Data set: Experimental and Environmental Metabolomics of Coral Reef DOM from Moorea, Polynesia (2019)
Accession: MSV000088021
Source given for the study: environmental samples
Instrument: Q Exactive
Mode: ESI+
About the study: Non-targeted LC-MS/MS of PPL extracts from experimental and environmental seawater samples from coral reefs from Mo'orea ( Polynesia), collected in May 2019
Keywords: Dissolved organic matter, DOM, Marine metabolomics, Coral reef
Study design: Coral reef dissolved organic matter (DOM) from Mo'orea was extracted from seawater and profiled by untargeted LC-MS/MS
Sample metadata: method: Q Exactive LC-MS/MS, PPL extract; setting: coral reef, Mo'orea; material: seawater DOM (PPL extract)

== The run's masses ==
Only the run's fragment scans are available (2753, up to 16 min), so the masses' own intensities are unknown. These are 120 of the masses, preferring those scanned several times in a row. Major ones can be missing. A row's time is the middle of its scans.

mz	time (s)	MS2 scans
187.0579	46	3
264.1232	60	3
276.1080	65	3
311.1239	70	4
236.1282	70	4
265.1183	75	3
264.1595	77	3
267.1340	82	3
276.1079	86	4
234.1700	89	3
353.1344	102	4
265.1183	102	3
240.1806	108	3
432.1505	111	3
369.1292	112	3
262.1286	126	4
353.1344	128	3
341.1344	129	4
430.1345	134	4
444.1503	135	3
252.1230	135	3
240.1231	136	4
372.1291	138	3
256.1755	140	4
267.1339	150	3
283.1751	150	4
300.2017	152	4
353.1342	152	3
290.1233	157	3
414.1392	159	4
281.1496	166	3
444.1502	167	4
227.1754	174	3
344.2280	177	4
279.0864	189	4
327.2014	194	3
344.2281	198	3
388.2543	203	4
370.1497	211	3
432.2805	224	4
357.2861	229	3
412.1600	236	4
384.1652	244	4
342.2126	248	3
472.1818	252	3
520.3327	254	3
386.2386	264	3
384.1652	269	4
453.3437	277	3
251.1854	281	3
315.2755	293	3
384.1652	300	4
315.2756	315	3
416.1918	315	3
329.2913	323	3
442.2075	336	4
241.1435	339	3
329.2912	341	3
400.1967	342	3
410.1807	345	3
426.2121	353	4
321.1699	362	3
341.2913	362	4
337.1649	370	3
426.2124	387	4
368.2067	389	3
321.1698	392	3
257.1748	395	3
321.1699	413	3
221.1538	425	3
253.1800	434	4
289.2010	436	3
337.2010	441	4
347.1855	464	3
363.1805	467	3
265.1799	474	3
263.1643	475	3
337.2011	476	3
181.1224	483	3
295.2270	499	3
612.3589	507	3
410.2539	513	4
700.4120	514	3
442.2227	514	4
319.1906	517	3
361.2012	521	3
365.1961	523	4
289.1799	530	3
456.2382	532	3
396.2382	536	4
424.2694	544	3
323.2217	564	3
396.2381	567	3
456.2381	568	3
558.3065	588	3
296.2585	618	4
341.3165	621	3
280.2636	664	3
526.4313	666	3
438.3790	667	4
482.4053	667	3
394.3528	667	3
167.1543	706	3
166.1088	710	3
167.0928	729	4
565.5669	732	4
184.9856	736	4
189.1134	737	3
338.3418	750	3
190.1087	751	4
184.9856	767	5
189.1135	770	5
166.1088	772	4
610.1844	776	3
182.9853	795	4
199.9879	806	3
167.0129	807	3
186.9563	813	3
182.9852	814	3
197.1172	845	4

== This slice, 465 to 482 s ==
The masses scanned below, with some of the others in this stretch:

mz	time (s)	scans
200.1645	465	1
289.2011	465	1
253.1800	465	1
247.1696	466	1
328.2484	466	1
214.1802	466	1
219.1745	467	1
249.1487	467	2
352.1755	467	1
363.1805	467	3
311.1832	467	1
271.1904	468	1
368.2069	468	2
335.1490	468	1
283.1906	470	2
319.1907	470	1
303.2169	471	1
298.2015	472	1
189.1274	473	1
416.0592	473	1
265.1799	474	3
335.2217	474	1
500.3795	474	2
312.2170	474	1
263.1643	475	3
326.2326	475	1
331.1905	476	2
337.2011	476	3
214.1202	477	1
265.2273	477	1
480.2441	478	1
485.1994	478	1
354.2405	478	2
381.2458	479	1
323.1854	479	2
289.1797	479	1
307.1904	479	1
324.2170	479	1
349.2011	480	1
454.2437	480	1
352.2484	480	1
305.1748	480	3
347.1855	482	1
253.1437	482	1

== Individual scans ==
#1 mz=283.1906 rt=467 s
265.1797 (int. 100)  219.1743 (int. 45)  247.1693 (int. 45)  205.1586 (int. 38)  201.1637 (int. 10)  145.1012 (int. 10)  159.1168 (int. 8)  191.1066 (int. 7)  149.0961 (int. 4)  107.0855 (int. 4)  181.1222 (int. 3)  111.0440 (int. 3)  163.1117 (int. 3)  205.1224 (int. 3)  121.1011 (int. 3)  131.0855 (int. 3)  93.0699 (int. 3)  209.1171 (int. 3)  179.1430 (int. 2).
C16H27O4+; most likely C16H26O4 as [M+H]+. No structure assigned. (p = 0.98).
Annotated peaks: m/z 265.1797 C16H25O3+; m/z 247.1693 C16H23O2+; m/z 219.1743 C15H23O+; m/z 205.1586 C14H21O+; m/z 201.1637 C15H21+; m/z 149.0961 C10H13O+; m/z 145.1012 C11H13+; m/z 107.0855 C8H11+

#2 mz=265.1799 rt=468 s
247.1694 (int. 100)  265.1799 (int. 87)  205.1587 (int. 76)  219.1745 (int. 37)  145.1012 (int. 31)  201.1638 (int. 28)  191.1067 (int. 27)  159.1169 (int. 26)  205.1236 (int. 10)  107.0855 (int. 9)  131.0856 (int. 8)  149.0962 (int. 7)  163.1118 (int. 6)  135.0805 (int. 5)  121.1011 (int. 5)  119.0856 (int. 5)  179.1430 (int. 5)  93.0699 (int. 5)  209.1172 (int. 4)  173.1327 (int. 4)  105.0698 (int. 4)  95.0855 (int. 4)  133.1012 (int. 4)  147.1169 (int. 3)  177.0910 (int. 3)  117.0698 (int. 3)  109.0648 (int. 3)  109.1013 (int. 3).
Comes out with scan 1, and together they fit one molecule, C16H26O4, as [M+H]+ there and [M+H-H2O]+ here. That would make the ion C16H25O3+.
Annotated peaks: m/z 265.1799 C16H25O3+ (precursor); m/z 247.1694 C16H23O2+; m/z 219.1745 C15H23O+; m/z 209.1172 C12H17O3+; m/z 205.1587 C14H21O+; m/z 201.1638 C15H21+; m/z 191.1067 C12H15O2+; m/z 179.1430 C12H19O+; m/z 173.1327 C13H17+; m/z 163.1118 C11H15O+; m/z 159.1169 C12H15+; m/z 149.0962 C10H13O+; m/z 145.1012 C11H13+; m/z 135.0805 C9H11O+; m/z 131.0856 C10H11+; m/z 121.1011 C9H13+; m/z 119.0856 C9H11+; m/z 107.0855 C8H11+; m/z 93.0699 C7H9+

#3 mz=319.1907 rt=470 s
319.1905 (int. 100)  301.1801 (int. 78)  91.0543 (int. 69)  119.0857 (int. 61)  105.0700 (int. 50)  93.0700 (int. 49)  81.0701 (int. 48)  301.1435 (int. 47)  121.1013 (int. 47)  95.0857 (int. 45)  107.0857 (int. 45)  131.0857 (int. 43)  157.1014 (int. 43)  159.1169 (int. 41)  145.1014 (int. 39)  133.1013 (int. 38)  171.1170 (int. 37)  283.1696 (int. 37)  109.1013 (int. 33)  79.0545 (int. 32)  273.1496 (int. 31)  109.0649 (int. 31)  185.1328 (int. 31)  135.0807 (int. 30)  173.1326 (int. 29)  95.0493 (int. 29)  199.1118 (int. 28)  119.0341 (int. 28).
The ion is C19H27O4+. (p = 1.00).
Annotated peaks: m/z 319.1905 C19H27O4+ (precursor); m/z 301.1801 C19H25O3+; m/z 283.1696 C19H23O2+; m/z 273.1496 C17H21O3+; m/z 199.1118 C14H15O+; m/z 185.1328 C14H17+; m/z 173.1326 C13H17+; m/z 171.1170 C13H15+; m/z 159.1169 C12H15+; m/z 157.1014 C12H13+; m/z 145.1014 C11H13+; m/z 135.0807 C9H11O+; m/z 133.1013 C10H13+; m/z 131.0857 C10H11+; m/z 121.1013 C9H13+; m/z 119.0857 C9H11+; m/z 119.0341 C4H7O4+; m/z 109.1013 C8H13+; m/z 109.0649 C7H9O+; m/z 107.0857 C8H11+; m/z 105.0700 C8H9+; m/z 95.0857 C7H11+; m/z 95.0493 C6H7O+; m/z 93.0700 C7H9+; m/z 91.0543 C7H7+; m/z 81.0701 C6H9+; m/z 79.0545 C6H7+

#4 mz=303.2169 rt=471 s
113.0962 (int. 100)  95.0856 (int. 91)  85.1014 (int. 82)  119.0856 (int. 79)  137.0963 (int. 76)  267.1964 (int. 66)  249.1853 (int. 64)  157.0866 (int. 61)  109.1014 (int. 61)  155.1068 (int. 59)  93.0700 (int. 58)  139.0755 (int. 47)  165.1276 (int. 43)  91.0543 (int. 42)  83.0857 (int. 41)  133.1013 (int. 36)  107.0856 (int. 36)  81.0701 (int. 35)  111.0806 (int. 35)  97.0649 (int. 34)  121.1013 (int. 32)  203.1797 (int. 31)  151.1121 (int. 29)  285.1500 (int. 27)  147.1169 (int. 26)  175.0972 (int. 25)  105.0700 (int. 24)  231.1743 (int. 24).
C16H31O5+; most likely C16H30O5 as [M+H]+. No structure assigned. (p = 0.94).
Annotated peaks: m/z 267.1964 C16H27O3+; m/z 249.1853 C16H25O2+; m/z 231.1743 C16H23O+; m/z 203.1797 C15H23+; m/z 175.0972 C8H15O4+; m/z 165.1276 C11H17O+; m/z 157.0866 C8H13O3+; m/z 155.1068 C9H15O2+; m/z 151.1121 C10H15O+; m/z 147.1169 C11H15+; m/z 139.0755 C8H11O2+; m/z 137.0963 C9H13O+; m/z 133.1013 C10H13+; m/z 121.1013 C9H13+; m/z 119.0856 C9H11+; m/z 113.0962 C7H13O+; m/z 111.0806 C7H11O+; m/z 109.1014 C8H13+; m/z 107.0856 C8H11+; m/z 105.0700 C8H9+; m/z 97.0649 C6H9O+; m/z 95.0856 C7H11+; m/z 93.0700 C7H9+; m/z 91.0543 C7H7+; m/z 85.1014 C6H13+; m/z 83.0857 C6H11+; m/z 81.0701 C6H9+

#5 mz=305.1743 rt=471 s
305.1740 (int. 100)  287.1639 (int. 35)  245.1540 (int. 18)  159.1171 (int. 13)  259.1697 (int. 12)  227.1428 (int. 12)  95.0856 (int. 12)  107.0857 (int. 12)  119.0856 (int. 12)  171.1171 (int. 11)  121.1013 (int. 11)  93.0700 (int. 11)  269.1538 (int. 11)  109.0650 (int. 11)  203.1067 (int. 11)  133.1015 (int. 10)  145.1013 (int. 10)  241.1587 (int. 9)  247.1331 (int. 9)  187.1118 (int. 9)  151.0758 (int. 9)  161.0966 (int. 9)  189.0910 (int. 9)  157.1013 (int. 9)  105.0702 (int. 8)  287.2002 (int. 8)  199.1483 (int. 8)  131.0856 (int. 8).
The ion is C18H25O4+. (p = 1.00).
Annotated peaks: m/z 305.1740 C18H25O4+ (precursor); m/z 287.1639 C18H23O3+; m/z 269.1538 C18H21O2+; m/z 259.1697 C17H23O2+; m/z 247.1331 C15H19O3+; m/z 245.1540 C16H21O2+; m/z 241.1587 C17H21O+; m/z 227.1428 C16H19O+; m/z 203.1067 C13H15O2+; m/z 199.1483 C15H19+; m/z 189.0910 C12H13O2+; m/z 187.1118 C13H15O+; m/z 171.1171 C13H15+; m/z 161.0966 C11H13O+; m/z 159.1171 C12H15+; m/z 157.1013 C12H13+; m/z 151.0758 C9H11O2+; m/z 145.1013 C11H13+; m/z 133.1015 C10H13+; m/z 131.0856 C10H11+; m/z 121.1013 C9H13+; m/z 119.0856 C9H11+; m/z 109.0650 C7H9O+; m/z 107.0857 C8H11+; m/z 105.0702 C8H9+; m/z 95.0856 C7H11+; m/z 93.0700 C7H9+

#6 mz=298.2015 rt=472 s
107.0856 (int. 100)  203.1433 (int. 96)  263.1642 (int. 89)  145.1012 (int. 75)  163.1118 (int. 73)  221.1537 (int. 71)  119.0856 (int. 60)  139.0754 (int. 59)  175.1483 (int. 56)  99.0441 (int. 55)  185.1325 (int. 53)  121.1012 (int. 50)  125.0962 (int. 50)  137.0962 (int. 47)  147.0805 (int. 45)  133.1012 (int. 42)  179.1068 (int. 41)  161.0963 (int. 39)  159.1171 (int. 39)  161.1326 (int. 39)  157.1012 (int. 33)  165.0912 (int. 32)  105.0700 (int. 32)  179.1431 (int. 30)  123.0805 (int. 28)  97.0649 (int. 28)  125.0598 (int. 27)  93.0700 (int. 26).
The ion is C16H28NO4+. (p = 1.00).
Annotated peaks: m/z 263.1642 C16H23O3+; m/z 221.1537 C14H21O2+; m/z 203.1433 C14H19O+; m/z 185.1325 C14H17+; m/z 179.1431 C12H19O+; m/z 179.1068 C11H15O2+; m/z 175.1483 C13H19+; m/z 165.0912 C10H13O2+; m/z 163.1118 C11H15O+; m/z 161.1326 C12H17+; m/z 161.0963 C11H13O+; m/z 159.1171 C12H15+; m/z 157.1012 C12H13+; m/z 147.0805 C10H11O+; m/z 145.1012 C11H13+; m/z 139.0754 C8H11O2+; m/z 137.0962 C9H13O+; m/z 133.1012 C10H13+; m/z 125.0962 C8H13O+; m/z 125.0598 C7H9O2+; m/z 123.0805 C8H11O+; m/z 121.1012 C9H13+; m/z 119.0856 C9H11+; m/z 107.0856 C8H11+; m/z 105.0700 C8H9+; m/z 99.0441 C5H7O2+; m/z 97.0649 C6H9O+; m/z 93.0700 C7H9+

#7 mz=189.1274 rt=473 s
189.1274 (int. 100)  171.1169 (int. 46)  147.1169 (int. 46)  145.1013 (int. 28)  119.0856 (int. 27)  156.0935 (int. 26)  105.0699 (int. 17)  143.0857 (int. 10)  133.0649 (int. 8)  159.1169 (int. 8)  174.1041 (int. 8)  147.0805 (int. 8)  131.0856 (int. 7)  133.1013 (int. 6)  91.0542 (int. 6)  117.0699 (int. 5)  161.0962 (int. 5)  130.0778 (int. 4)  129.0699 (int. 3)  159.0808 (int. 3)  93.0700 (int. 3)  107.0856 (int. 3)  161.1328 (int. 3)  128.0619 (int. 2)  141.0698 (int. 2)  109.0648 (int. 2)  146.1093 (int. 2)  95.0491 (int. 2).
The ion is C13H17O+. (p = 1.00).
Annotated peaks: m/z 189.1274 C13H17O+ (precursor); m/z 174.1041 C12H14O+•; m/z 171.1169 C13H15+; m/z 161.1328 C12H17+; m/z 161.0962 C11H13O+; m/z 159.1169 C12H15+; m/z 159.0808 C11H11O+; m/z 156.0935 C12H12+•; m/z 147.1169 C11H15+; m/z 147.0805 C10H11O+; m/z 145.1013 C11H13+; m/z 143.0857 C11H11+; m/z 141.0698 C11H9+; m/z 133.1013 C10H13+; m/z 133.0649 C9H9O+; m/z 131.0856 C10H11+; m/z 129.0699 C10H9+; m/z 119.0856 C9H11+; m/z 117.0699 C9H9+; m/z 107.0856 C8H11+; m/z 105.0699 C8H9+; m/z 93.0700 C7H9+; m/z 91.0542 C7H7+

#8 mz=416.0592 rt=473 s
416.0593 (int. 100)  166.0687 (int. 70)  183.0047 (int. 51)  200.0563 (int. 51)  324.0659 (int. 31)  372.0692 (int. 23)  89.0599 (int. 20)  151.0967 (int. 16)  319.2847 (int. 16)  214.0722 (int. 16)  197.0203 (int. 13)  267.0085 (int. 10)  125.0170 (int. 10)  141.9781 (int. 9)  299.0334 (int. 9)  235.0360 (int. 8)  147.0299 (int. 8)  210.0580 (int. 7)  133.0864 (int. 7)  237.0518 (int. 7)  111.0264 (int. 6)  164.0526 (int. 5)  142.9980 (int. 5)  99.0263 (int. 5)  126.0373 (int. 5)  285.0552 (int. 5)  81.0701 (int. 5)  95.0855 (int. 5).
Precursor loses CO2 to 372.0692. Low-mass fragments fit 151.0967 C6H15O4+, 142.9980 C5H3O5+, 133.0864 C6H13O3+, 95.0855 C7H11+, 89.0599 C4H9O2+, 81.0701 C6H9+. Commonly read as 89.0599 (polyethylene glycol unit), though other structures fit.

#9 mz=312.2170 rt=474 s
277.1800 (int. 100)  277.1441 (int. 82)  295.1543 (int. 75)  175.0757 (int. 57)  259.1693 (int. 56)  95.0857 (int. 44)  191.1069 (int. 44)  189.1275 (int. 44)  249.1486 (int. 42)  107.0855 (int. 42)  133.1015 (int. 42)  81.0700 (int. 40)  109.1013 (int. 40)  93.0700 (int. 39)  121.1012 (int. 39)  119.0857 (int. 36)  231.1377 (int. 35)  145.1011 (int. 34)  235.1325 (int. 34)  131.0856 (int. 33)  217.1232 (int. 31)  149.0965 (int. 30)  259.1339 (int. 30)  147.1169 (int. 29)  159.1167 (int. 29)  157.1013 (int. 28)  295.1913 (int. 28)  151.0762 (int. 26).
C17H30NO4+; most likely C17H26O4 as [M+NH4]+. No structure assigned. (p = 0.98).
Annotated peaks: m/z 295.1913 C17H27O4+; m/z 277.1800 C17H25O3+; m/z 259.1693 C17H23O2+; m/z 249.1486 C15H21O3+; m/z 235.1325 C14H19O3+; m/z 231.1377 C15H19O2+; m/z 217.1232 C14H17O2+; m/z 159.1167 C12H15+; m/z 157.1013 C12H13+; m/z 151.0762 C9H11O2+; m/z 149.0965 C10H13O+; m/z 147.1169 C11H15+; m/z 145.1011 C11H13+; m/z 133.1015 C10H13+; m/z 131.0856 C10H11+; m/z 121.1012 C9H13+; m/z 119.0857 C9H11+; m/z 109.1013 C8H13+; m/z 107.0855 C8H11+; m/z 95.0857 C7H11+; m/z 93.0700 C7H9+; m/z 81.0700 C6H9+

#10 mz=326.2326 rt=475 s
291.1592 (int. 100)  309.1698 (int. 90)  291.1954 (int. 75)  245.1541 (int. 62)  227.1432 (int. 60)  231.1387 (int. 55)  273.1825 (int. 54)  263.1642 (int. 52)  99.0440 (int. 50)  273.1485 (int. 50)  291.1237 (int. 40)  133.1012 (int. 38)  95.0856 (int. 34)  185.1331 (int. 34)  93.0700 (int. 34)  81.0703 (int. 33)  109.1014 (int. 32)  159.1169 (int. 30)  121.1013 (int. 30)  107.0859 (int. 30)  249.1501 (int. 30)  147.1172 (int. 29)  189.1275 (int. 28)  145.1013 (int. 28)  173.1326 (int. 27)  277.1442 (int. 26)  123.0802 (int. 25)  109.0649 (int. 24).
Ion formula probably C18H32NO4+. (p = 0.72).
Annotated peaks: m/z 291.1954 C18H27O3+; m/z 263.1642 C16H23O3+; m/z 245.1541 C16H21O2+; m/z 231.1387 C15H19O2+; m/z 227.1432 C16H19O+; m/z 173.1326 C13H17+; m/z 159.1169 C12H15+; m/z 147.1172 C11H15+; m/z 145.1013 C11H13+; m/z 133.1012 C10H13+; m/z 123.0802 C8H11O+; m/z 121.1013 C9H13+; m/z 109.1014 C8H13+; m/z 109.0649 C7H9O+; m/z 107.0859 C8H11+; m/z 99.0440 C5H7O2+; m/z 95.0856 C7H11+; m/z 93.0700 C7H9+; m/z 81.0703 C6H9+

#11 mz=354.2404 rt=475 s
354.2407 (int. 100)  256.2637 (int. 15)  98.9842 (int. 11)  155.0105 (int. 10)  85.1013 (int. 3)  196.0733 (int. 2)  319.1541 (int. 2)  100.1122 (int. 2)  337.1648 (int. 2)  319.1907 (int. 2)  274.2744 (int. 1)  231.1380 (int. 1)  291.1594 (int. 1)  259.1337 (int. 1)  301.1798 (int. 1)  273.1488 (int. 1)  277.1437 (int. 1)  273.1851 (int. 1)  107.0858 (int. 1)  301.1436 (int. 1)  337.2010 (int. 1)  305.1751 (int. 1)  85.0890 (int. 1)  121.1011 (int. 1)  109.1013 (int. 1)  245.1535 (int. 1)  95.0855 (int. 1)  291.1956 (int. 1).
Reads as calcium adduct ion (CaC15H37N3O2Na+). (p = 0.51)

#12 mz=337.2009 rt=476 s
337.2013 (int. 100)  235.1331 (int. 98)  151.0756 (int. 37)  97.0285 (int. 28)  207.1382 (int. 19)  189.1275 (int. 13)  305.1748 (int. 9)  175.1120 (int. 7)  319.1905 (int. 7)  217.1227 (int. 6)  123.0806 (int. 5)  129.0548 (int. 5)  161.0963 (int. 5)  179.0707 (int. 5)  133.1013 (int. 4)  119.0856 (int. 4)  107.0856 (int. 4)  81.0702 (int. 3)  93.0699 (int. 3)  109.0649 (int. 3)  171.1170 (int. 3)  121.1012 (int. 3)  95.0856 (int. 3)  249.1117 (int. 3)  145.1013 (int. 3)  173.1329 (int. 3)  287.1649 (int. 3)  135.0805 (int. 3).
The ion is C19H29O5+. (p = 1.00).
Annotated peaks: m/z 337.2013 C19H29O5+ (precursor); m/z 319.1905 C19H27O4+; m/z 305.1748 C18H25O4+; m/z 235.1331 C14H19O3+; m/z 217.1227 C14H17O2+; m/z 207.1382 C13H19O2+; m/z 189.1275 C13H17O+; m/z 179.0707 C10H11O3+; m/z 175.1120 C12H15O+; m/z 161.0963 C11H13O+; m/z 151.0756 C9H11O2+; m/z 133.1013 C10H13+; m/z 129.0548 C6H9O3+; m/z 123.0806 C8H11O+; m/z 119.0856 C9H11+; m/z 97.0285 C5H5O2+

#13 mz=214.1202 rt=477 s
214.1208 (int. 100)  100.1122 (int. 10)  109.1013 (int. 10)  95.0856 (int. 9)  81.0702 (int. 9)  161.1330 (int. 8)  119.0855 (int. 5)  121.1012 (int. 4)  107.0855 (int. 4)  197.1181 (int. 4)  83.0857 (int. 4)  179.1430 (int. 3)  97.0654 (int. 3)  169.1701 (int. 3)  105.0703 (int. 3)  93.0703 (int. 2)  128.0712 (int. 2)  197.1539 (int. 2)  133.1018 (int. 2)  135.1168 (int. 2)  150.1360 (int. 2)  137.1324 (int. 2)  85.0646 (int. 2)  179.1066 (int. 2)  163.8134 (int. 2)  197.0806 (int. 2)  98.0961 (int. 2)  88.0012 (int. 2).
Ion formula probably C12H17NNaO+. A better scan would help confirm this. (p = 0.78).
Annotated peaks: m/z 214.1208 C12H17NNaO+ (precursor); m/z 197.1181 C12H16NNa+•; m/z 161.1330 C12H17+; m/z 137.1324 C10H17+; m/z 135.1168 C10H15+; m/z 133.1018 C10H13+; m/z 121.1012 C9H13+; m/z 119.0855 C9H11+; m/z 109.1013 C8H13+; m/z 107.0855 C8H11+; m/z 105.0703 C8H9+; m/z 100.1122 C6H14N+; m/z 98.0961 C6H12N+; m/z 97.0654 C6H9O+; m/z 95.0856 C7H11+; m/z 93.0703 C7H9+; m/z 85.0646 C5H9O+; m/z 83.0857 C6H11+; m/z 81.0702 C6H9+

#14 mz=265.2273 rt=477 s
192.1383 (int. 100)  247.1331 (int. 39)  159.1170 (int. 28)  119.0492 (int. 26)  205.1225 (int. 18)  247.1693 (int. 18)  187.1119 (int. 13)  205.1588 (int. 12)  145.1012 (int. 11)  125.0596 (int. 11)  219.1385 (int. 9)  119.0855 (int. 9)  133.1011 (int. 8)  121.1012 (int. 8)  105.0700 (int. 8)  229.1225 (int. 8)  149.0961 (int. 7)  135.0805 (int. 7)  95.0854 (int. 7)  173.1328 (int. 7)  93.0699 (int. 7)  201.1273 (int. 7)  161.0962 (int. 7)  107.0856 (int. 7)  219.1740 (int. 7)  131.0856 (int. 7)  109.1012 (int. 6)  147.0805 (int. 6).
Low-mass fragments fit 149.0961 C10H13O+, 135.0805 C9H11O+, 133.1011 C10H13+, 121.1012 C9H13+, 119.0855 C9H11+, 109.1012 C8H13+, 107.0856 C8H11+, 105.0700 C8H9+, 95.0854 C7H11+, 93.0699 C7H9+.

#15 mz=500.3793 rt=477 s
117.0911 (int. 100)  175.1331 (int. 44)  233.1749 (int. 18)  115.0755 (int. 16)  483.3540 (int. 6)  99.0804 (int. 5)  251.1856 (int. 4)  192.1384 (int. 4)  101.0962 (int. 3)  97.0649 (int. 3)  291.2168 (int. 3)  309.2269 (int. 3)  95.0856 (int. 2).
Likely PPG (8), CC(O)COC(C)COC(C)COC(C)COC(C)COC(C)COC(C)COC(C)CO (C24H50O9, [M+NH4]+). (p = 0.76).
Structure candidates for C24H50O9 [M+NH4]+, most likely first: PPG (8), CC(O)COC(C)COC(C)COC(C)COC(C)COC(C)COC(C)COC(C)CO: 0.76; OCCCOCCCOCCCOCCCOCCCOCCCOCCCOCCCO: 0.05; CC(O)COC(C)COC(C)COC(C)COCC(C)OCC(C)OCC(C)OCC(C)O: 0.04; something else: 0.15
Annotated peaks: m/z 483.3540 C24H51O9+; m/z 233.1749 C12H25O4+; m/z 175.1331 C9H19O3+; m/z 117.0911 C6H13O2+; m/z 115.0755 C6H11O2+; m/z 99.0804 C6H11O+

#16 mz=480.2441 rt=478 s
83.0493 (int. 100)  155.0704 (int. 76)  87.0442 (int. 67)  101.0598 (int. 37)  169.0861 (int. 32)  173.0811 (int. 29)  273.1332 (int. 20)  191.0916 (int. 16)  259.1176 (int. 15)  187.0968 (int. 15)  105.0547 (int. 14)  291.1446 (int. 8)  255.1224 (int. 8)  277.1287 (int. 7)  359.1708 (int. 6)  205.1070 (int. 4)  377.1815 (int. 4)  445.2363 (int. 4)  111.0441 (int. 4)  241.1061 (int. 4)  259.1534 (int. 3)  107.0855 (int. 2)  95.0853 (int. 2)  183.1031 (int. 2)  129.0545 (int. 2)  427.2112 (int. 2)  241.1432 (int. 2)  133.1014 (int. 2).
C21H38NO11+; most likely C21H34O11 as [M+NH4]+. No structure assigned. (p = 1.00).
Annotated peaks: m/z 359.1708 C17H27O8+; m/z 291.1446 C13H23O7+; m/z 277.1287 C12H21O7+; m/z 273.1332 C13H21O6+; m/z 259.1176 C12H19O6+; m/z 255.1224 C13H19O5+; m/z 205.1070 C9H17O5+; m/z 191.0916 C8H15O5+; m/z 187.0968 C9H15O4+; m/z 173.0811 C8H13O4+; m/z 169.0861 C9H13O3+; m/z 155.0704 C8H11O3+; m/z 105.0547 C4H9O3+; m/z 101.0598 C5H9O2+; m/z 87.0442 C4H7O2+; m/z 83.0493 C5H7O+

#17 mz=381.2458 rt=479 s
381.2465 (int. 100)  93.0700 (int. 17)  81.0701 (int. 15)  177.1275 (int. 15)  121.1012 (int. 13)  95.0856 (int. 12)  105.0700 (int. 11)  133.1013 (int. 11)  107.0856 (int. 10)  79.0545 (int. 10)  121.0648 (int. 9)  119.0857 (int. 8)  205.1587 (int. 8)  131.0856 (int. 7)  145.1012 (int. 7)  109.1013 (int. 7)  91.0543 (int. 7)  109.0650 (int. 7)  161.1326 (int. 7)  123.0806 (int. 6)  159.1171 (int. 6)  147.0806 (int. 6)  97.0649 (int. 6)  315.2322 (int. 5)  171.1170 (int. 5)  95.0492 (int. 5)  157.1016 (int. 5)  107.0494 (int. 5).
Candidate ion formulas, none certain: C22H37O3S+ 0.55. Under C22H37O3S+: assigned product ions: 315.2322 C21H31O2+, 205.1587 C14H21O+, 177.1275 C12H17O+, 171.1170 C13H15+, 161.1326 C12H17+, 159.1171 C12H15+, 157.1016 C12H13+, 147.0806 C10H11O+, 145.1012 C11H13+, 133.1013 C10H13+, 131.0856 C10H11+, 123.0806 C8H11O+, 121.1012 C9H13+, 121.0648 C8H9O+, 119.0857 C9H11+, 109.1013 C8H13+, 109.0650 C7H9O+, 107.0856 C8H11+, 107.0494 C7H7O+, 105.0700 C8H9+, 97.0649 C6H9O+, 95.0856 C7H11+, 95.0492 C6H7O+, 93.0700 C7H9+, 91.0543 C7H7+, 81.0701 C6H9+, 79.0545 C6H7+.

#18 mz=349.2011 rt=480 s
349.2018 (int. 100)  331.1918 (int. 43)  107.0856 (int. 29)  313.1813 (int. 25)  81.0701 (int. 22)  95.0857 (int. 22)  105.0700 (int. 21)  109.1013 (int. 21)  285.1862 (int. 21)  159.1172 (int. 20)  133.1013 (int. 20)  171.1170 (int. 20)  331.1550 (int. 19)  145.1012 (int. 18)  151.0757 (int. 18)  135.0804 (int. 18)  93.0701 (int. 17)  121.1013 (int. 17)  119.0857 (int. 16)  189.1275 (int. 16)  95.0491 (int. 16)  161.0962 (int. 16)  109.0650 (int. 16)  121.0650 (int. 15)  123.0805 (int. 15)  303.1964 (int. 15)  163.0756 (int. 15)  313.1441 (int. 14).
C20H29O5+; most likely C20H28O5 as [M+H]+. No structure assigned. (p = 0.71).
Annotated peaks: m/z 349.2018 C20H29O5+ (precursor); m/z 303.1964 C19H27O3+; m/z 189.1275 C13H17O+; m/z 171.1170 C13H15+; m/z 163.0756 C10H11O2+; m/z 161.0962 C11H13O+; m/z 159.1172 C12H15+; m/z 151.0757 C9H11O2+; m/z 145.1012 C11H13+; m/z 135.0804 C9H11O+; m/z 133.1013 C10H13+; m/z 123.0805 C8H11O+; m/z 121.1013 C9H13+; m/z 121.0650 C8H9O+; m/z 119.0857 C9H11+; m/z 109.1013 C8H13+; m/z 109.0650 C7H9O+; m/z 107.0856 C8H11+; m/z 105.0700 C8H9+; m/z 95.0857 C7H11+; m/z 95.0491 C6H7O+; m/z 93.0701 C7H9+; m/z 81.0701 C6H9+

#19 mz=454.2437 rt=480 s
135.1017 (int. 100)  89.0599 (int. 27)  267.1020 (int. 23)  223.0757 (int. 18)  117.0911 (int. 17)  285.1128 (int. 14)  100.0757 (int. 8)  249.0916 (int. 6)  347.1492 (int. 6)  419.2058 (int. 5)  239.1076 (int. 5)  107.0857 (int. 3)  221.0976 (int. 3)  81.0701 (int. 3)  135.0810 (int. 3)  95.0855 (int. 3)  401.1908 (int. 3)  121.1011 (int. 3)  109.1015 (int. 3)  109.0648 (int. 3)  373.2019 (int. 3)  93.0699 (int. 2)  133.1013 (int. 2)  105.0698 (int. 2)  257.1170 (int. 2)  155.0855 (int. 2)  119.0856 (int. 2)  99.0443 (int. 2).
Ion formula probably C23H36NO8+. (p = 0.52).
Annotated peaks: m/z 419.2058 C23H31O7+; m/z 249.0916 C17H13O2+; m/z 239.1076 C16H15O2+; m/z 223.0757 C15H11O2+; m/z 135.1017 C6H15O3+; m/z 117.0911 C6H13O2+; m/z 89.0599 C4H9O2+

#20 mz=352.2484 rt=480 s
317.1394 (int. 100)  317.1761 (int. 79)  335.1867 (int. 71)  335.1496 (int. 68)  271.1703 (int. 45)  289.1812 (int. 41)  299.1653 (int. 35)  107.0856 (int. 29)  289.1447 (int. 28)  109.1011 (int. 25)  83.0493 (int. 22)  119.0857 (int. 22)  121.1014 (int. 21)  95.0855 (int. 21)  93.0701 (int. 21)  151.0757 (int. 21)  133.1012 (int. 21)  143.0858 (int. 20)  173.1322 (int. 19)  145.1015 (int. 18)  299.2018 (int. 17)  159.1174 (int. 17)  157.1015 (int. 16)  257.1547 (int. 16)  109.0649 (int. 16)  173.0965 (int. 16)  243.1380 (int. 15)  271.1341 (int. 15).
C20H34NO4+; most likely C20H30O4 as [M+NH4]+. No structure assigned. (p = 0.89).
Annotated peaks: m/z 299.2018 C20H27O2+; m/z 271.1703 C18H23O2+; m/z 257.1547 C17H21O2+; m/z 173.1322 C13H17+; m/z 173.0965 C12H13O+; m/z 159.1174 C12H15+; m/z 157.1015 C12H13+; m/z 151.0757 C9H11O2+; m/z 145.1015 C11H13+; m/z 143.0858 C11H11+; m/z 133.1012 C10H13+; m/z 121.1014 C9H13+; m/z 119.0857 C9H11+; m/z 109.1011 C8H13+; m/z 109.0649 C7H9O+; m/z 107.0856 C8H11+; m/z 95.0855 C7H11+; m/z 93.0701 C7H9+; m/z 83.0493 C5H7O+

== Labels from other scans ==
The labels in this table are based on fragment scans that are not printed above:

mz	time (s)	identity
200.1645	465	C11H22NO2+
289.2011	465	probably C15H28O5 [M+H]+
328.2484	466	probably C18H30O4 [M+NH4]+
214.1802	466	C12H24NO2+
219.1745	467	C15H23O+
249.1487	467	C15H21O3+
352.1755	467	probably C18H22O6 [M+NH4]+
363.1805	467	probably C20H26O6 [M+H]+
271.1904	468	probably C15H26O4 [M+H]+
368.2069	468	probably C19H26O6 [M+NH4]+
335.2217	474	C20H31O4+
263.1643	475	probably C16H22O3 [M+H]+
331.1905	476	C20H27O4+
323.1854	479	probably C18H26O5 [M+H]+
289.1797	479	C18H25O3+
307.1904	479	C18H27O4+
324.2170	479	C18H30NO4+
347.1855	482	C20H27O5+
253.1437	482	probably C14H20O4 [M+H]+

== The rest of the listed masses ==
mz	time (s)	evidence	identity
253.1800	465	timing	probably [M+H-2H2O]+ of the molecule that gives 289.2011 (C15H28O5)
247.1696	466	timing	probably [M+H-2H2O]+ of the molecule that gives 283.1906 (C16H26O4)
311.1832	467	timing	probably [M+Na]+ of the molecule that gives 289.2011 (C15H28O5)
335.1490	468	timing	probably [M+H]+ of the molecule that gives 352.1755 (C18H22O6)
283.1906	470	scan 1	probably C16H26O4 [M+H]+
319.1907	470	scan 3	C19H27O4+
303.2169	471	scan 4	probably C16H30O5 [M+H]+
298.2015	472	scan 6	C16H28NO4+
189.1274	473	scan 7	C13H17O+
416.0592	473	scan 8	no label
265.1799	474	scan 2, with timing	probably [M+H-H2O]+ of the molecule that gives 283.1906 (C16H26O4)
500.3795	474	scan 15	likely PPG (8), C24H50O9 [M+NH4]+, usually a lab contaminant
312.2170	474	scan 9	probably C17H26O4 [M+NH4]+
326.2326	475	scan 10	tentatively C18H32NO4+
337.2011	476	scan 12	C19H29O5+
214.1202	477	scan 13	tentatively C12H17NNaO+
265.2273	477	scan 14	no label
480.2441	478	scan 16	probably C21H34O11 [M+NH4]+
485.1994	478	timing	probably [M+Na]+ of the molecule that gives 480.2441 (C21H34O11)
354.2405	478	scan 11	probably a calcium adduct ion
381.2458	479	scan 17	no label
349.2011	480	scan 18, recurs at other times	probably C20H28O5 [M+H]+ (perhaps background, or a peak's tail)
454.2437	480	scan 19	tentatively C23H36NO8+
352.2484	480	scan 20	probably C20H30O4 [M+NH4]+
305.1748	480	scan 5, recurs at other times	C18H25O4+ (perhaps background, or a peak's tail)

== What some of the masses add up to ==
- At 465 s, 3 masses probably come from one molecule, C15H28O5: 289.2011 [M+H]+, 311.1832 [M+Na]+ and 253.1800 [M+H-2H2O]+.
- At 467 s, 2 masses probably come from one molecule, C18H22O6: 352.1755 [M+NH4]+ and 335.1490 [M+H]+.
- At 470 s, 3 masses probably come from one molecule, C16H26O4: 283.1906 [M+H]+, 265.1799 [M+H-H2O]+ and 247.1696 [M+H-2H2O]+.
- At 478 s, 2 masses probably come from one molecule, C21H34O11: 480.2441 [M+NH4]+ and 485.1994 [M+Na]+.